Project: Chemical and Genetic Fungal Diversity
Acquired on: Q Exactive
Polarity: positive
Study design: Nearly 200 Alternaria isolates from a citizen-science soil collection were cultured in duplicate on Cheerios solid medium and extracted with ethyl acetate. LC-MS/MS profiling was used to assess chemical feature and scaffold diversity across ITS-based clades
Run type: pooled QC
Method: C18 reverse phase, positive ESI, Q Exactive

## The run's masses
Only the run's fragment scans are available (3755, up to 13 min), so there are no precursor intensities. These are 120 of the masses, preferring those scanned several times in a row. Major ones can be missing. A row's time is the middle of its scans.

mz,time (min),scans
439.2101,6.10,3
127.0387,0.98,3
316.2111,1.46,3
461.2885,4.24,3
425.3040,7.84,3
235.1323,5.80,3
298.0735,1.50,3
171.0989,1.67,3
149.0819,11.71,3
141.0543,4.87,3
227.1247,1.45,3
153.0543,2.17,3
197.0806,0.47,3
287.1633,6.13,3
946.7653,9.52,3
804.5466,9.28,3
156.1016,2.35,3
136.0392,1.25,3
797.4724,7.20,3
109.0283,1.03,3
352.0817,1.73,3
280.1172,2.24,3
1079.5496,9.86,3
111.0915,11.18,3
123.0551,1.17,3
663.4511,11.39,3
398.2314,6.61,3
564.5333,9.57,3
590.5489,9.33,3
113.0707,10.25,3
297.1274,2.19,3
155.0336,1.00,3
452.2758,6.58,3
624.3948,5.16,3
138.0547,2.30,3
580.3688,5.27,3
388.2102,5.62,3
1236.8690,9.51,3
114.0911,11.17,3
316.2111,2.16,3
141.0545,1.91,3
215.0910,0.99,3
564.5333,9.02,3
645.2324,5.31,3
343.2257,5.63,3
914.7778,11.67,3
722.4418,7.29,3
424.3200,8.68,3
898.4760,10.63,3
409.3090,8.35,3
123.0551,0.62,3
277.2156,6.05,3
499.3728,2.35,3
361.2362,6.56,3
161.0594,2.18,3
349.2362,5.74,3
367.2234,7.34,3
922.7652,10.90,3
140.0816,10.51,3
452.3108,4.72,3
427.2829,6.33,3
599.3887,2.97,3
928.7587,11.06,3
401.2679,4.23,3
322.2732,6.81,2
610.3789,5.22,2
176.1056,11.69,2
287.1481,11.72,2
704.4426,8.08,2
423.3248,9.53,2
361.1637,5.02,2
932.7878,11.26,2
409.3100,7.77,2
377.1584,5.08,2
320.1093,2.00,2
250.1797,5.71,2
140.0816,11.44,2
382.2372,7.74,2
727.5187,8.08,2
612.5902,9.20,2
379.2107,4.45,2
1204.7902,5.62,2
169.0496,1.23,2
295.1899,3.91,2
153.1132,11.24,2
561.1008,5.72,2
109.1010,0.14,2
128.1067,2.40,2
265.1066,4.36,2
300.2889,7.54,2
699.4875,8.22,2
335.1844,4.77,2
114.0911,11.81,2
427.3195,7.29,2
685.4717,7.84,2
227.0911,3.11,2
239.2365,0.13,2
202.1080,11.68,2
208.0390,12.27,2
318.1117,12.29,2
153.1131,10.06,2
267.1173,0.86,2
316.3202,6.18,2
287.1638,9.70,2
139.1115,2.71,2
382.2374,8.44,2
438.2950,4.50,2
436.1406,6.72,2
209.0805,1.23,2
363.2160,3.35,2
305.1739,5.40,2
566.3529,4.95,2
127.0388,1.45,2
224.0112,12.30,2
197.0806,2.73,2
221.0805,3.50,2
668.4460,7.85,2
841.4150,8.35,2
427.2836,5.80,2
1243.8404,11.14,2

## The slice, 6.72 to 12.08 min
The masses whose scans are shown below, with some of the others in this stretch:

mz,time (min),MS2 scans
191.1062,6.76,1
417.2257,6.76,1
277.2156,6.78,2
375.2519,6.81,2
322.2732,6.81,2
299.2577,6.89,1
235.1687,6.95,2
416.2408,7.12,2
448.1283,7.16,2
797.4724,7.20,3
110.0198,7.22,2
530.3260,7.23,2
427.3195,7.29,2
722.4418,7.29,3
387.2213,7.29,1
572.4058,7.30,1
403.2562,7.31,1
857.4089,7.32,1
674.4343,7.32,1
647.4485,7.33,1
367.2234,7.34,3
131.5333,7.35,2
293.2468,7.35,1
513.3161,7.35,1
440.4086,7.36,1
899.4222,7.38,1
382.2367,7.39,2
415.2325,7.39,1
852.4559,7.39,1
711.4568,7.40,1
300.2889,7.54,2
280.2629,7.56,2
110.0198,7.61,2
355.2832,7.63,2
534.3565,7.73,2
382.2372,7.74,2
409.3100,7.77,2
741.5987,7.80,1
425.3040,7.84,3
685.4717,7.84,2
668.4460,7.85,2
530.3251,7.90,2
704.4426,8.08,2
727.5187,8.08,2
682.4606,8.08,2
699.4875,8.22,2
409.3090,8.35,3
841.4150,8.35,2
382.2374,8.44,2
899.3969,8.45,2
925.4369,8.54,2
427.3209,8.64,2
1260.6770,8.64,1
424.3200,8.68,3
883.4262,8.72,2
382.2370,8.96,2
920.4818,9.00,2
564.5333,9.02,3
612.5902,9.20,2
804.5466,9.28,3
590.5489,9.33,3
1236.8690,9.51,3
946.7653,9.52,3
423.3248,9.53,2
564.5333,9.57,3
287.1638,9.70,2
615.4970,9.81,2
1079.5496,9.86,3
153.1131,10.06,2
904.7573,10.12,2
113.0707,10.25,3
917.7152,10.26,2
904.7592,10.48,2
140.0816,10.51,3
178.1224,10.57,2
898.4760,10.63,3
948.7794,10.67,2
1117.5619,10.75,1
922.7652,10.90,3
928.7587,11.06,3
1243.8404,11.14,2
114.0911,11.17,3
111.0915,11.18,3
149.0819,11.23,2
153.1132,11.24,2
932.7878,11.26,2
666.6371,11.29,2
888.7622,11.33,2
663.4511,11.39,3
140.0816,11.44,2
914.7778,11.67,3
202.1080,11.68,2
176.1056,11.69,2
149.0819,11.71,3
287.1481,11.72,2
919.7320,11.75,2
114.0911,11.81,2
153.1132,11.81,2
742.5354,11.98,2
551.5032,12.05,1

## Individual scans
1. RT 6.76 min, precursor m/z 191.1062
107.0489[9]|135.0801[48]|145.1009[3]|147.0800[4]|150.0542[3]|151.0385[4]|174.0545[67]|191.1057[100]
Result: Composition C12H15O2+; not identified further.

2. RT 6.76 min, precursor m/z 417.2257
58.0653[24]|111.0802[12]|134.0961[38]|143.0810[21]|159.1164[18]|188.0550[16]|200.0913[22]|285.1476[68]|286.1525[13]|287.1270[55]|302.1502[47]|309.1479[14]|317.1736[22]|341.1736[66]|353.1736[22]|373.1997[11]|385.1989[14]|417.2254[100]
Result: C24H33O6+; most likely C24H32O6 as [M+H]+. No structure assigned.
Peaks:
- m/z 417.2254 precursor
- m/z 385.1989 C23H29O5+ loss of CH4O
- m/z 373.1997 C22H29O5+ loss of C2H4O
- m/z 353.1736 C22H25O4+
- m/z 341.1736 C21H25O4+ loss of C3H8O2
- m/z 317.1736 C19H25O4+
- m/z 302.1502 C18H22O4+•
- m/z 287.1270 C17H19O4+
- m/z 285.1476 C18H21O3+
- m/z 159.1164 C12H15+
- m/z 111.0802 C7H11O+

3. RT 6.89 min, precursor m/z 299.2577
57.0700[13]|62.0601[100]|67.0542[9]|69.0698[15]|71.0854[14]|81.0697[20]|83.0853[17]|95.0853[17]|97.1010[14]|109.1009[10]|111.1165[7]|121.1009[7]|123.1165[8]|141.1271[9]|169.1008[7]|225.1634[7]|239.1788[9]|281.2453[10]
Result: C18H35O3+; most likely C18H34O3 as [M+H]+. No structure assigned. Likely class: Fatty Acyls.
Peaks:
- m/z 141.1271 C9H17O+
- m/z 123.1165 C9H15+
- m/z 121.1009 C9H13+
- m/z 111.1165 C8H15+
- m/z 109.1009 C8H13+
- m/z 97.1010 C7H13+
- m/z 95.0853 C7H11+
- m/z 83.0853 C6H11+
- m/z 81.0697 C6H9+
- m/z 71.0854 C5H11+
- m/z 69.0698 C5H9+
- m/z 67.0542 C5H7+
- m/z 57.0700 C4H9+
Structure candidates for C18H34O3 [M+H]+, most likely first:
- 9-Oxooctadecanoic acid, CCCCCCCCCC(=O)CCCCCCCC(=O)O (0.46)
- 10-Oxooctadecanoic acid, CCCCCCCCC(=O)CCCCCCCCC(=O)O (0.05)
- FA 18:1+1O, CCCCCCCCC1OC1CCCCCCCC(=O)O (0.04)
- other (0.45)

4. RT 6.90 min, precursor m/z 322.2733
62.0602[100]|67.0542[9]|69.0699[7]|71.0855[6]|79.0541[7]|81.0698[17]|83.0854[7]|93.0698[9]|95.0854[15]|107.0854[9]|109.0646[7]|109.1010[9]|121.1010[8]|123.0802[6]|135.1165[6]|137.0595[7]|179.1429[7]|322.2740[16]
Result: A weak lead: NAE 18:3, C20H35NO2, [M+H]+.
Peaks:
- m/z 322.2740 precursor
- m/z 179.1429 C12H19O+
- m/z 137.0595 C8H9O2+
- m/z 135.1165 C10H15+
- m/z 123.0802 C8H11O+
- m/z 121.1010 C9H13+
- m/z 109.1010 C8H13+
- m/z 109.0646 C7H9O+
- m/z 107.0854 C8H11+
- m/z 95.0854 C7H11+
- m/z 93.0698 C7H9+
- m/z 83.0854 C6H11+
- m/z 81.0698 C6H9+
- m/z 79.0541 C6H7+
- m/z 71.0855 C5H11+
- m/z 69.0699 C5H9+
- m/z 67.0542 C5H7+
- m/z 62.0602 C2H8NO+

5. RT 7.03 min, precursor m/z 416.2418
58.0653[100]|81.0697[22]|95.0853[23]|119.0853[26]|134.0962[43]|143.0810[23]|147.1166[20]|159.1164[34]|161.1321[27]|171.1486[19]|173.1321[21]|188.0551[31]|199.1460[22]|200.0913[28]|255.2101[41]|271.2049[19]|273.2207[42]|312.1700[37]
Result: C24H34NO5+; most likely C24H33NO5 as [M+H]+. No structure assigned.
Peaks:
- m/z 273.2207 C19H29O+
- m/z 271.2049 C19H27O+
- m/z 255.2101 C19H27+
- m/z 200.0913 C9H14NO4+
- m/z 188.0551 C7H10NO5+
- m/z 173.1321 C13H17+
- m/z 161.1321 C12H17+
- m/z 159.1164 C12H15+
- m/z 147.1166 C11H15+
- m/z 134.0962 C9H12N+
- m/z 119.0853 C9H11+
- m/z 95.0853 C7H11+
- m/z 81.0697 C6H9+
- m/z 58.0653 C3H8N+

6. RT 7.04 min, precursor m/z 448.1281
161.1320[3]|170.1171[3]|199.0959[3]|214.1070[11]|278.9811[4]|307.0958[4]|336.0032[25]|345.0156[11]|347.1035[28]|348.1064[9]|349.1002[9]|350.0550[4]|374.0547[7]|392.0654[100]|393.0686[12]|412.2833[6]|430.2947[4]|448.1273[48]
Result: Mass differences fit C4H8 to 392.0654. Tentative formulas, best first: C18H28NO8P2+, score 0.24.

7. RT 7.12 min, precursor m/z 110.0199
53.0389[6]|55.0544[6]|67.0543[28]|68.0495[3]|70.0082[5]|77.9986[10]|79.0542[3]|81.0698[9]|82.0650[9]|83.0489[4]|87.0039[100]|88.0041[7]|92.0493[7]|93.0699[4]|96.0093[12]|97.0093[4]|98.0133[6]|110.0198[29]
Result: Reads as inorganic or metal-containing ion. A better scan would help confirm this.

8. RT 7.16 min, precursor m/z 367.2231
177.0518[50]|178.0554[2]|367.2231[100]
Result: Ion formula probably C22H32NaO3+.
Peaks:
- m/z 367.2231 precursor
- m/z 177.0518 C8H10NaO3+
Structure candidates for C22H32O3 [M+Na]+, most likely first:
- Tricycloalternarene 4a, COC1CCC(=O)C2=C1OC1(C)CC=C(C(C)CCC=C(C)C)C1C2 (0.19)
- Tricycloalternarene 4b, COC1CCC2=C(CC3C(C(C)CCC=C(C)C)=CCC3(C)O2)C1=O (0.16)
- other (0.65)

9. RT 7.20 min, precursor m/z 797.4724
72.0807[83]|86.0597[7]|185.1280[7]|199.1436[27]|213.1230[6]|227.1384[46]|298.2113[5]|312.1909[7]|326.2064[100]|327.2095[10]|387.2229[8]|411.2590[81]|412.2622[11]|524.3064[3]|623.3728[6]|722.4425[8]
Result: Fragments with one fitting formula: 86.0597 C4H8NO+, 72.0807 C4H10N+.

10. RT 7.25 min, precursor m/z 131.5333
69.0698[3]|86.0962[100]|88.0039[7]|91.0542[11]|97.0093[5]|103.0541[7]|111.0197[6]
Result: Unknown.

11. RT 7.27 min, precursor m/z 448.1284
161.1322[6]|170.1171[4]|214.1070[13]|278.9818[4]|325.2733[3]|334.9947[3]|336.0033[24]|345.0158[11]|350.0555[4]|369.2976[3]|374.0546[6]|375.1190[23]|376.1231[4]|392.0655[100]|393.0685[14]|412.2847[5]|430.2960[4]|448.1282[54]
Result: Mass differences fit C4H8 to 392.0655. Fragments with one fitting formula: 161.1322 C12H17+. Tentative formulas, best first: C18H28NO8P2+, score 0.10.

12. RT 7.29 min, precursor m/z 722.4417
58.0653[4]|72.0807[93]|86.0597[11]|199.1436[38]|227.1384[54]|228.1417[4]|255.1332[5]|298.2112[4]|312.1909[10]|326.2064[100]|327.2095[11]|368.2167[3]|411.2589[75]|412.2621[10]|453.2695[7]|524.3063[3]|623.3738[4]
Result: Ion formula probably C35H60N7O9+.
Peaks:
- m/z 623.3738 C30H51N6O8+ loss of C5H9NO
- m/z 453.2695 C22H37N4O6+
- m/z 326.2064 C16H28N3O4+
- m/z 312.1909 C15H26N3O4+
- m/z 255.1332 C12H19N2O4+
- m/z 227.1384 C11H19N2O3+
- m/z 199.1436 C10H19N2O2+
- m/z 86.0597 C4H8NO+
- m/z 72.0807 C4H10N+

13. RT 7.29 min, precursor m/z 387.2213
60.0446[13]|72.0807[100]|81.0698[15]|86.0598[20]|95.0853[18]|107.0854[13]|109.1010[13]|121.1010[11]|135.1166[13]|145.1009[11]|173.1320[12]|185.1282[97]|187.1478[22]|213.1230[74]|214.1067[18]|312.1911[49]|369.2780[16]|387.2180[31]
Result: Fragments with one fitting formula: 173.1320 C13H17+, 145.1009 C11H13+, 135.1166 C10H15+, 121.1010 C9H13+, 109.1010 C8H13+, 107.0854 C8H11+, 95.0853 C7H11+, 86.0598 C4H8NO+, 81.0698 C6H9+, 72.0807 C4H10N+, 60.0446 C2H6NO+.

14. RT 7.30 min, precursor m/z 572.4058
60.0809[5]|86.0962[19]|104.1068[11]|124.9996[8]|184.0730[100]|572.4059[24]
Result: A weak lead: LPC 23:2 or its isomer PC O-23:2, C31H60NO7P, [M+H-H2O]+.
Peaks:
- m/z 572.4059 precursor
- m/z 184.0730 C5H15NO4P+
- m/z 124.9996 C2H6O4P+
- m/z 104.1068 C5H14NO+
- m/z 86.0962 C5H12N+
- m/z 60.0809 C3H10N+

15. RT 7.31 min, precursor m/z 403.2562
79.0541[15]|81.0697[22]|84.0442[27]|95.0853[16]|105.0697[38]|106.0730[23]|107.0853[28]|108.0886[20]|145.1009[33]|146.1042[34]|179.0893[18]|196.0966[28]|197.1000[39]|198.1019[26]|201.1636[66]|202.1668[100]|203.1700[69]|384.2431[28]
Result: Fragments with one fitting formula: 145.1009 C11H13+, 107.0853 C8H11+, 105.0697 C8H9+, 95.0853 C7H11+, 84.0442 C4H6NO+, 81.0697 C6H9+, 79.0541 C6H7+.

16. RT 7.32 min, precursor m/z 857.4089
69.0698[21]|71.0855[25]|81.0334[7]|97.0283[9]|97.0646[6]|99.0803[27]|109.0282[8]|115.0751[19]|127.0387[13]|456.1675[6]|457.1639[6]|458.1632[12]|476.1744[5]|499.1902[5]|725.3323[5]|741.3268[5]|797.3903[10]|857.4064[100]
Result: Mass differences fit C2H4O2 to 797.3903. Fragments with one fitting formula: 127.0387 C6H7O3+, 115.0751 C6H11O2+, 109.0282 C6H5O2+, 99.0803 C6H11O+, 97.0646 C6H9O+, 97.0283 C5H5O2+, 81.0334 C5H5O+, 71.0855 C5H11+, 69.0698 C5H9+.

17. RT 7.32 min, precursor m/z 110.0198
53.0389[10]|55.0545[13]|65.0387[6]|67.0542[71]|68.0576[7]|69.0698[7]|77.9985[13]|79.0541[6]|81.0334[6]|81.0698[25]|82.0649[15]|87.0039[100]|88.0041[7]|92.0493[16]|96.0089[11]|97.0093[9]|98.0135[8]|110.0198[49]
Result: Reads as inorganic or metal-containing ion. A better scan would help confirm this.

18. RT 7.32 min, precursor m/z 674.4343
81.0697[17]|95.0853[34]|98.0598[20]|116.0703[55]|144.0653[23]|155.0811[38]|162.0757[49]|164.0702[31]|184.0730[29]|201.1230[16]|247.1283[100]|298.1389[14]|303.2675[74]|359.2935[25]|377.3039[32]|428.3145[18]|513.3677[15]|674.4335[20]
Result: Tentatively Fusaristatin B, C=C1NC(=O)C(C)C(CCC(C)C(=O)C=CC(C)=CCCC(C)CCCCCC)OC(=O)C(CCCC(=O)O)NC(=O)C(C)CNC1=O or a related isomer (C37H59N3O8, [M+H]+).
Peaks:
- m/z 674.4335 precursor
- m/z 513.3677 C31H49N2O4+
- m/z 428.3145 C27H42NO3+
- m/z 377.3039 C24H41O3+
- m/z 359.2935 C24H39O2+
- m/z 303.2675 C21H35O+
- m/z 298.1389 C13H20N3O5+
- m/z 247.1283 C10H19N2O5+
- m/z 201.1230 C9H17N2O3+
- m/z 164.0702 C9H10NO2+
- m/z 162.0757 C6H12NO4+
- m/z 155.0811 C7H11N2O2+
- m/z 144.0653 C6H10NO3+
- m/z 116.0703 C5H10NO2+
- m/z 98.0598 C5H8NO+
- m/z 95.0853 C7H11+
- m/z 81.0697 C6H9+
Structure candidates for C37H59N3O8 [M+H]+, most likely first:
- Fusaristatin B, C=C1NC(=O)C(C)C(CCC(C)C(=O)C=CC(C)=CCCC(C)CCCCCC)OC(=O)C(CCCC(=O)O)NC(=O)C(C)CNC1=O (0.38)
- other (0.62)

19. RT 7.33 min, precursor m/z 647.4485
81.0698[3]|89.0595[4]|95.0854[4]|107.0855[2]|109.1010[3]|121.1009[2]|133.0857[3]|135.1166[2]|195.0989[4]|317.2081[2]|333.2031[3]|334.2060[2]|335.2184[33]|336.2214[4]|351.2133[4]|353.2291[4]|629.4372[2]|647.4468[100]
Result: Ion formula probably C36H64NaO8+.
Peaks:
- m/z 647.4468 precursor
- m/z 629.4372 C36H62NaO7+ loss of H2O
- m/z 353.2291 C18H34NaO5+
- m/z 351.2133 C18H32NaO5+
- m/z 335.2184 C18H32NaO4+
- m/z 333.2031 C18H30NaO4+
- m/z 317.2081 C18H30NaO3+
- m/z 195.0989 C9H16NaO3+
- m/z 135.1166 C10H15+
- m/z 121.1009 C9H13+
- m/z 109.1010 C8H13+
- m/z 107.0855 C8H11+
- m/z 95.0854 C7H11+
- m/z 81.0698 C6H9+

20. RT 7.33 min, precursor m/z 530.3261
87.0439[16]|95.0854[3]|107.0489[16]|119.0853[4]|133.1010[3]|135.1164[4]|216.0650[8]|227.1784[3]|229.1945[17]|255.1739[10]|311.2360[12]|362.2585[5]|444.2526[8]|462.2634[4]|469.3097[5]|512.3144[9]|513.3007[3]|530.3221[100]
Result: Mass differences fit NH3 to 513.3007, H2O to 512.3144, C5H8 to 462.2634. Tentative formulas, best first: C34H44NO4+, score 0.80; C29H49NNaO4S+, score 0.12. Assuming C34H44NO4+: peaks explained: 513.3007 C34H41O4+, 512.3144 C34H42NO3+, 469.3097 C33H41O2+, 462.2634 C29H36NO4+, 444.2526 C29H34NO3+, 311.2360 C22H31O+, 255.1739 C18H23O+, 229.1945 C17H25+, 227.1784 C17H23+, 216.0650 C12H10NO3+, 135.1164 C10H15+, 133.1010 C10H13+, 119.0853 C9H11+, 107.0489 C7H7O+, 95.0854 C7H11+, 87.0439 C4H7O2+.

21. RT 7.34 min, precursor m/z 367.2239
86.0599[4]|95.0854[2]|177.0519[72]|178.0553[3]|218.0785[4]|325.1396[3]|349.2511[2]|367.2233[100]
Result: Ion formula probably C22H32NaO3+. Likely class: Prenol lipids.
Peaks:
- m/z 367.2233 precursor
- m/z 177.0519 C8H10NaO3+
Structure candidates for C22H32O3 [M+Na]+, most likely first:
- Tricycloalternarene 4a, COC1CCC(=O)C2=C1OC1(C)CC=C(C(C)CCC=C(C)C)C1C2 (0.19)
- Tricycloalternarene 4b, COC1CCC2=C(CC3C(C(C)CCC=C(C)C)=CCC3(C)O2)C1=O (0.16)
- other (0.65)

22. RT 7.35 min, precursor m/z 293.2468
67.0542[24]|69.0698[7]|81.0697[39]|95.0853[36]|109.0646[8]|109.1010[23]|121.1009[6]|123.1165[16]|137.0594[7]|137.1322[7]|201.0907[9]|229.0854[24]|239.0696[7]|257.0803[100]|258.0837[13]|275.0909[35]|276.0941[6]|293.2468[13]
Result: Composition C19H33O2+; not identified further.

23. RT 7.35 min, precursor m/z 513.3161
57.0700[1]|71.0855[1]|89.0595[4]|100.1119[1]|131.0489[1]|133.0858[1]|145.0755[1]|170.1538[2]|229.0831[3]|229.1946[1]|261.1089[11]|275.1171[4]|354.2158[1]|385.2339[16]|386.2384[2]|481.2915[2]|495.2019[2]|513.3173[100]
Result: Ion formula probably C29H46NaO6+. A better scan would help confirm this.
Peaks:
- m/z 513.3173 precursor
- m/z 481.2915 C28H42NaO5+ loss of CH4O
- m/z 385.2339 C22H34NaO4+
- m/z 261.1089 C13H18NaO4+
- m/z 229.1946 C17H25+
- m/z 229.0831 C12H14NaO3+
- m/z 131.0489 C9H7O+
- m/z 71.0855 C5H11+
- m/z 57.0700 C4H9+

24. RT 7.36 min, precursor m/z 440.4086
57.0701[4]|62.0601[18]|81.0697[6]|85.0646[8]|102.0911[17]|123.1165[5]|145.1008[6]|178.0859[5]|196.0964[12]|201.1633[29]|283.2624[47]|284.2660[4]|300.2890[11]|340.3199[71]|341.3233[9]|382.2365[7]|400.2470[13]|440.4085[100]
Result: Ion formula probably C27H54NO3+.
Peaks:
- m/z 440.4085 precursor
- m/z 340.3199 C21H42NO2+
- m/z 300.2890 C18H38NO2+
- m/z 283.2624 C18H35O2+
- m/z 201.1633 C15H21+
- m/z 145.1008 C11H13+
- m/z 123.1165 C9H15+
- m/z 102.0911 C5H12NO+
- m/z 85.0646 C5H9O+
- m/z 81.0697 C6H9+
- m/z 62.0601 C2H8NO+
- m/z 57.0701 C4H9+
Structure candidates for C27H53NO3 [M+H]+, most likely first:
- CCCCCCCCCCCCCCCC(=O)OCCN1C(C)(C)CC(O)CC1(C)C (in silico) (0.14)
- other (0.86)

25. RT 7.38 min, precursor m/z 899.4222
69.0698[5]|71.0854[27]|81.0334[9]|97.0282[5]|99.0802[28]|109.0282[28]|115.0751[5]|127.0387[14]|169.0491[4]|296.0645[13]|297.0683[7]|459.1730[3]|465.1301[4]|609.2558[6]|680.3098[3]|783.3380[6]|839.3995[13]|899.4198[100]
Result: Ion formula probably C42H68NaO19+.
Peaks:
- m/z 899.4198 precursor
- m/z 839.3995 C40H64NaO17+ loss of C2H4O2
- m/z 783.3380 C36H56NaO17+
- m/z 459.1730 C35H23O+
- m/z 296.0645 C15H13NaO5+•
- m/z 169.0491 C8H9O4+
- m/z 127.0387 C6H7O3+
- m/z 115.0751 C6H11O2+
- m/z 109.0282 C6H5O2+
- m/z 99.0802 C6H11O+
- m/z 97.0282 C5H5O2+
- m/z 81.0334 C5H5O+
- m/z 71.0854 C5H11+
- m/z 69.0698 C5H9+

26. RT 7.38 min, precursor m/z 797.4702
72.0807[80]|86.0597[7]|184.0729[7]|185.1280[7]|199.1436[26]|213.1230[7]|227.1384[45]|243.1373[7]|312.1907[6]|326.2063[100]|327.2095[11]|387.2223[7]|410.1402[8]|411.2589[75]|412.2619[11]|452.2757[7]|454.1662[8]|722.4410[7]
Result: Fragments with one fitting formula: 86.0597 C4H8NO+, 72.0807 C4H10N+.

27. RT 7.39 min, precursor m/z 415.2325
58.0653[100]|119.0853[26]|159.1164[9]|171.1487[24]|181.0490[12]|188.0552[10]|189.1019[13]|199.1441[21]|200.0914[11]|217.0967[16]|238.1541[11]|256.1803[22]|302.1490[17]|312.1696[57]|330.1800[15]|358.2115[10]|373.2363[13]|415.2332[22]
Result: Tentatively Tentoxin, CC(C)CC1NC(=O)C(C)N(C)C(=O)CNC(=O)C(=Cc2ccccc2)N(C)C1=O or a related isomer (C22H30N4O4, [M+H]+).
Peaks:
- m/z 415.2332 precursor
- m/z 373.2363 C21H31N3O3+•
- m/z 358.2115 C20H28N3O3+ loss of C2H3NO
- m/z 330.1800 C18H24N3O3+ loss of C4H7NO
- m/z 312.1696 C18H22N3O2+
- m/z 302.1490 C16H20N3O3+
- m/z 256.1803 C16H22N3+
- m/z 238.1541 C12H20N3O2+
- m/z 217.0967 C12H13N2O2+
- m/z 200.0914 C9H14NO4+
- m/z 199.1441 C10H19N2O2+
- m/z 189.1019 C11H13N2O+
- m/z 181.0490 C9H9O4+
- m/z 171.1487 C9H19N2O+
- m/z 159.1164 C12H15+
- m/z 119.0853 C9H11+
- m/z 58.0653 C3H8N+

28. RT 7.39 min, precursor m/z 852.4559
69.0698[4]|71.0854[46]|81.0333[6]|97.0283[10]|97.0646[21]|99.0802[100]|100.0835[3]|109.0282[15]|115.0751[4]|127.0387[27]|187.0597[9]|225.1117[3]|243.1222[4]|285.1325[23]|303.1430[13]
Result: Ion formula probably C40H70NO18+. Another ion of the same compound would help confirm this.
Peaks:
- m/z 303.1430 C14H23O7+
- m/z 285.1325 C14H21O6+
- m/z 187.0597 C8H11O5+
- m/z 127.0387 C6H7O3+
- m/z 109.0282 C6H5O2+
- m/z 99.0802 C6H11O+
- m/z 97.0646 C6H9O+
- m/z 97.0283 C5H5O2+
- m/z 81.0333 C5H5O+
- m/z 71.0854 C5H11+

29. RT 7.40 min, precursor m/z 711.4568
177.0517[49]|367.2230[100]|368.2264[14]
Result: Ion formula probably C44H64NaO6+. Likely class: Prenol lipids.
Peaks:
- m/z 367.2230 C22H32NaO3+
- m/z 177.0517 C8H10NaO3+

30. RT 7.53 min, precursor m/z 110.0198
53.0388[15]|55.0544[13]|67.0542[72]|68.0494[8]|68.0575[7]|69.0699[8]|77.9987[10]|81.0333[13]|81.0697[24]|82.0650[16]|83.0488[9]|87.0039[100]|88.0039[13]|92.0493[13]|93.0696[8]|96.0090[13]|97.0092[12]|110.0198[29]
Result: Reads as inorganic or metal-containing ion. A better scan would help confirm this.

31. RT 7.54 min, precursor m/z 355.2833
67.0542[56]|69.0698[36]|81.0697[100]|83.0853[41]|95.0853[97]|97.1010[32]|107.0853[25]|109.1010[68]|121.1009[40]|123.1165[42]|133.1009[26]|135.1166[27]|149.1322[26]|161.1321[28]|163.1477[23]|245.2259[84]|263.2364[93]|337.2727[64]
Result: C21H39O4+; most likely C21H38O4 as [M+H]+. No structure assigned.
Peaks:
- m/z 337.2727 C21H37O3+ loss of H2O
- m/z 263.2364 C18H31O+ loss of C3H8O3
- m/z 245.2259 C18H29+
- m/z 163.1477 C12H19+
- m/z 161.1321 C12H17+
- m/z 149.1322 C11H17+
- m/z 135.1166 C10H15+
- m/z 133.1009 C10H13+
- m/z 123.1165 C9H15+
- m/z 121.1009 C9H13+
- m/z 109.1010 C8H13+
- m/z 107.0853 C8H11+
- m/z 97.1010 C7H13+
- m/z 95.0853 C7H11+
- m/z 83.0853 C6H11+
- m/z 81.0697 C6H9+
- m/z 69.0698 C5H9+
- m/z 67.0542 C5H7+

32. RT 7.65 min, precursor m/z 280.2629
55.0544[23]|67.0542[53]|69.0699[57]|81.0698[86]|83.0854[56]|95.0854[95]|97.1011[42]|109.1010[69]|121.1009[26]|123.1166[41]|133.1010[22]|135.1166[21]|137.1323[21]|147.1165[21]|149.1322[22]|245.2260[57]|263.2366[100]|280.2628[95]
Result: A weak lead: FA 18:2 amide, C18H33NO, [M+H]+.
Peaks:
- m/z 280.2628 precursor
- m/z 263.2366 C18H31O+ loss of NH3
- m/z 245.2260 C18H29+ loss of H2O + NH3
- m/z 149.1322 C11H17+
- m/z 147.1165 C11H15+
- m/z 137.1323 C10H17+
- m/z 135.1166 C10H15+
- m/z 133.1010 C10H13+
- m/z 123.1166 C9H15+
- m/z 121.1009 C9H13+
- m/z 109.1010 C8H13+
- m/z 97.1011 C7H13+
- m/z 95.0854 C7H11+
- m/z 83.0854 C6H11+
- m/z 81.0698 C6H9+
- m/z 69.0699 C5H9+
- m/z 67.0542 C5H7+
- m/z 55.0544 C4H7+

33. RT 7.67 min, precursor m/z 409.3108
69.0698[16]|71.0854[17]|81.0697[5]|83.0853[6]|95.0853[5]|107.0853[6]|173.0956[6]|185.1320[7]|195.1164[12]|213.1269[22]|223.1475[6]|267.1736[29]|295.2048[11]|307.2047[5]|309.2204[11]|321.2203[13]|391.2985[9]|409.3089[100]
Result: Ion formula probably C28H41O2+. A better scan would help confirm this.
Peaks:
- m/z 409.3089 precursor
- m/z 391.2985 C28H39O+ loss of H2O
- m/z 321.2203 C23H29O+ loss of C5H12O
- m/z 309.2204 C22H29O+
- m/z 307.2047 C22H27O+
- m/z 295.2048 C21H27O+
- m/z 267.1736 C19H23O+
- m/z 223.1475 C17H19+
- m/z 213.1269 C15H17O+
- m/z 195.1164 C15H15+
- m/z 185.1320 C14H17+
- m/z 173.0956 C12H13O+
- m/z 107.0853 C8H11+
- m/z 95.0853 C7H11+
- m/z 83.0853 C6H11+
- m/z 81.0697 C6H9+
- m/z 71.0854 C5H11+
- m/z 69.0698 C5H9+

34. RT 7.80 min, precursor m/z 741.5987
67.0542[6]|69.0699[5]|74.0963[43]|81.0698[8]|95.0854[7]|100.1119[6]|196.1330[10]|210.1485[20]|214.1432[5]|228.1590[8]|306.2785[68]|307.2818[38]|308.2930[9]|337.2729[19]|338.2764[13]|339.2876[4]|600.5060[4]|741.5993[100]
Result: Fragments with one fitting formula: 100.1119 C6H14N+, 95.0854 C7H11+, 81.0698 C6H9+, 74.0963 C4H12N+, 69.0699 C5H9+, 67.0542 C5H7+.

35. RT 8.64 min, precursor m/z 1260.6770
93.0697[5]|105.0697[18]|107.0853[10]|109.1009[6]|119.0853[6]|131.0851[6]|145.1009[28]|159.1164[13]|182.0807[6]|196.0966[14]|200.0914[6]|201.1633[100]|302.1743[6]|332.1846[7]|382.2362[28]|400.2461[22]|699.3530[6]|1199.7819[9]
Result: Fragments with one fitting formula: 159.1164 C12H15+, 145.1009 C11H13+, 131.0851 C10H11+, 119.0853 C9H11+, 109.1009 C8H13+, 107.0853 C8H11+, 105.0697 C8H9+, 93.0697 C7H9+.

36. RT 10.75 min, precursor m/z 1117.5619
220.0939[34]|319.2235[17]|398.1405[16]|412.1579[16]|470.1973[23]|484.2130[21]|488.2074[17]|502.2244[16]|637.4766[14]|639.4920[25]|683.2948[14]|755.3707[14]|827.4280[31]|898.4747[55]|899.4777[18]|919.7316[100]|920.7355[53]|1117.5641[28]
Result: Not annotated.

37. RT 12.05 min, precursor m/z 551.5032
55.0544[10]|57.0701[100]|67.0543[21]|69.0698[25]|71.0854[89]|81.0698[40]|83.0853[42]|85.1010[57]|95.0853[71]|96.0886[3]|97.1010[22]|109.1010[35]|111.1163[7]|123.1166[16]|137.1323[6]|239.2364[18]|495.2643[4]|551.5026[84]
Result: Ion formula probably C35H67O4+.
Peaks:
- m/z 551.5026 precursor
- m/z 239.2364 C16H31O+
- m/z 137.1323 C10H17+
- m/z 123.1166 C9H15+
- m/z 111.1163 C8H15+
- m/z 109.1010 C8H13+
- m/z 97.1010 C7H13+
- m/z 95.0853 C7H11+
- m/z 85.1010 C6H13+
- m/z 83.0853 C6H11+
- m/z 81.0698 C6H9+
- m/z 71.0854 C5H11+
- m/z 69.0698 C5H9+
- m/z 67.0543 C5H7+
- m/z 57.0701 C4H9+
- m/z 55.0544 C4H7+

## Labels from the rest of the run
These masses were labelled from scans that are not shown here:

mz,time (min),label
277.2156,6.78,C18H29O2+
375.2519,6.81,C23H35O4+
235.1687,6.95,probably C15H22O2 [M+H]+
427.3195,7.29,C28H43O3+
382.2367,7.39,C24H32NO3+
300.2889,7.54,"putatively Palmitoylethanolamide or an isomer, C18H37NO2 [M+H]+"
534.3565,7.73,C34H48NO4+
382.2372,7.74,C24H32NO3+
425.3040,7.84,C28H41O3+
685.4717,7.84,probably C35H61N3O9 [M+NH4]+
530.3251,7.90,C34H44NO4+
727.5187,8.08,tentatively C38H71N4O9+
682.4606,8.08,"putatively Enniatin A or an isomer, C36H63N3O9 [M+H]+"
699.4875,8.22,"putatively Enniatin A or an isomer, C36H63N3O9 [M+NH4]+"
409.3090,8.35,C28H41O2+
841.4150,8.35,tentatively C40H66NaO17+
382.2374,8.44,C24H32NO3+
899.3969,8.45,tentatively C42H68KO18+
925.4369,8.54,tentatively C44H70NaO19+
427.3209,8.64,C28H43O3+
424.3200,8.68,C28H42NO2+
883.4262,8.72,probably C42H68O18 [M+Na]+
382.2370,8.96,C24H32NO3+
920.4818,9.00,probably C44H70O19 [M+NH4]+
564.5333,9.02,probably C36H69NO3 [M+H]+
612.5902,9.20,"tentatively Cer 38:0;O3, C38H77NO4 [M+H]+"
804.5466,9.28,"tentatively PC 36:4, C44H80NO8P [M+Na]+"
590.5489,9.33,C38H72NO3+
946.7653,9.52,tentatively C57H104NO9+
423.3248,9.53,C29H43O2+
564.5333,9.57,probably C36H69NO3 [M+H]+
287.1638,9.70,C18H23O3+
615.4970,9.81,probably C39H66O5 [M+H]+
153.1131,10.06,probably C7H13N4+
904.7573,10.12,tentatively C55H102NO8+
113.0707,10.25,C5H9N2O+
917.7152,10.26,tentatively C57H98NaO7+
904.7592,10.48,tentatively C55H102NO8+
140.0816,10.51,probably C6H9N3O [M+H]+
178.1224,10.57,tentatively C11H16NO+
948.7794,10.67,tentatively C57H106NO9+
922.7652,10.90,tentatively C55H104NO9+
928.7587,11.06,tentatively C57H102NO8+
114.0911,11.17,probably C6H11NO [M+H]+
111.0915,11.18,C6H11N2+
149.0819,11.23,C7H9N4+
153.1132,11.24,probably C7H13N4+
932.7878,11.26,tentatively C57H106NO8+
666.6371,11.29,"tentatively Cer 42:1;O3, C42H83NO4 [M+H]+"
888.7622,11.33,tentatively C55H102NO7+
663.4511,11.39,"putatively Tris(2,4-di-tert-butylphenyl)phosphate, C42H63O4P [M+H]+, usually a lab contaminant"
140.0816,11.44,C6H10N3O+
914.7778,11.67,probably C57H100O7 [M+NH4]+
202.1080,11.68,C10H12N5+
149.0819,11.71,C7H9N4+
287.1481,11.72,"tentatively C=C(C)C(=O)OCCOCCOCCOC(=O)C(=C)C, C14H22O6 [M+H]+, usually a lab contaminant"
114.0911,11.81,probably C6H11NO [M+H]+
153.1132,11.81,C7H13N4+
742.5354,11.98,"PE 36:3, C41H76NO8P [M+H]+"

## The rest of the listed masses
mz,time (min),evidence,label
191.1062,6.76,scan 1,probably C12H15O2+
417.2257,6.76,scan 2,probably C24H32O6 [M+H]+
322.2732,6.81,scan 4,"tentatively NAE 18:3, C20H35NO2 [M+H]+"
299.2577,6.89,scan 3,probably C18H34O3 [M+H]+
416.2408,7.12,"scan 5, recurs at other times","probably C24H33NO5 [M+H]+ (perhaps background, or a peak's tail)"
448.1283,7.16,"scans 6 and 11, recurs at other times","unassigned (perhaps background, or a peak's tail)"
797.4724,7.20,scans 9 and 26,unassigned
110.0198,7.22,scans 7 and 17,probably an inorganic or metal-containing ion
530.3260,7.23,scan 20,unassigned
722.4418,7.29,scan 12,tentatively C35H60N7O9+
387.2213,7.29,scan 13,unassigned
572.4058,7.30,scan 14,"tentatively LPC 23:2 or its isomer PC O-23:2, C31H60NO7P [M+H-H2O]+"
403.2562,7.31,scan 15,unassigned
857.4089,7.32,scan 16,unassigned
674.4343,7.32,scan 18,"tentatively Fusaristatin B or an isomer, C37H59N3O8 [M+H]+"
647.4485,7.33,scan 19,tentatively C36H64NaO8+
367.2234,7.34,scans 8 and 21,tentatively C22H32NaO3+
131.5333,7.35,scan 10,unassigned
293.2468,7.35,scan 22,probably C19H33O2+
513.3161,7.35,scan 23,tentatively C29H46NaO6+
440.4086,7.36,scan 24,tentatively C27H54NO3+
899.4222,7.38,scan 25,tentatively C42H68NaO19+
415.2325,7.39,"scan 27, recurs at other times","tentatively Tentoxin or an isomer, C22H30N4O4 [M+H]+ (perhaps background, or a peak's tail)"
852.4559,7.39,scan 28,tentatively C40H70NO18+
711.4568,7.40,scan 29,tentatively C44H64NaO6+
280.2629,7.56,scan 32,"tentatively FA 18:2 amide, C18H33NO [M+H]+"
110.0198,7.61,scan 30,probably an inorganic or metal-containing ion
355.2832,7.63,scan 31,probably C21H38O4 [M+H]+
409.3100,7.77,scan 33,tentatively C28H41O2+
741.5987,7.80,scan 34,unassigned
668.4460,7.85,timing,probably [M+H]+ of the molecule that gives 685.4717 (C35H61N3O9)
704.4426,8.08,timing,probably [M+Na]+ of the molecule that gives 682.4606 (putatively Enniatin A or an isomer)
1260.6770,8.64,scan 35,unassigned
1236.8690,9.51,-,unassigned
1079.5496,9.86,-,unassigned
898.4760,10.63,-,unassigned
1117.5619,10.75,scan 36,unassigned
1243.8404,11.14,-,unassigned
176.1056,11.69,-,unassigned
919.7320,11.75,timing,probably [M+Na]+ of the molecule that gives 914.7778 (C57H100O7)
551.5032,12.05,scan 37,tentatively C35H67O4+

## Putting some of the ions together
- At 7.84 min, 2 masses probably come from one molecule, C35H61N3O9: 685.4717 [M+NH4]+ and 668.4460 [M+H]+.
- At 8.08 min, 2 masses probably come from one molecule, putatively Enniatin A or an isomer (C36H63N3O9): 682.4606 [M+H]+ and 704.4426 [M+Na]+.
- At 11.67 min, 2 masses probably come from one molecule, C57H100O7: 914.7778 [M+NH4]+ and 919.7320 [M+Na]+.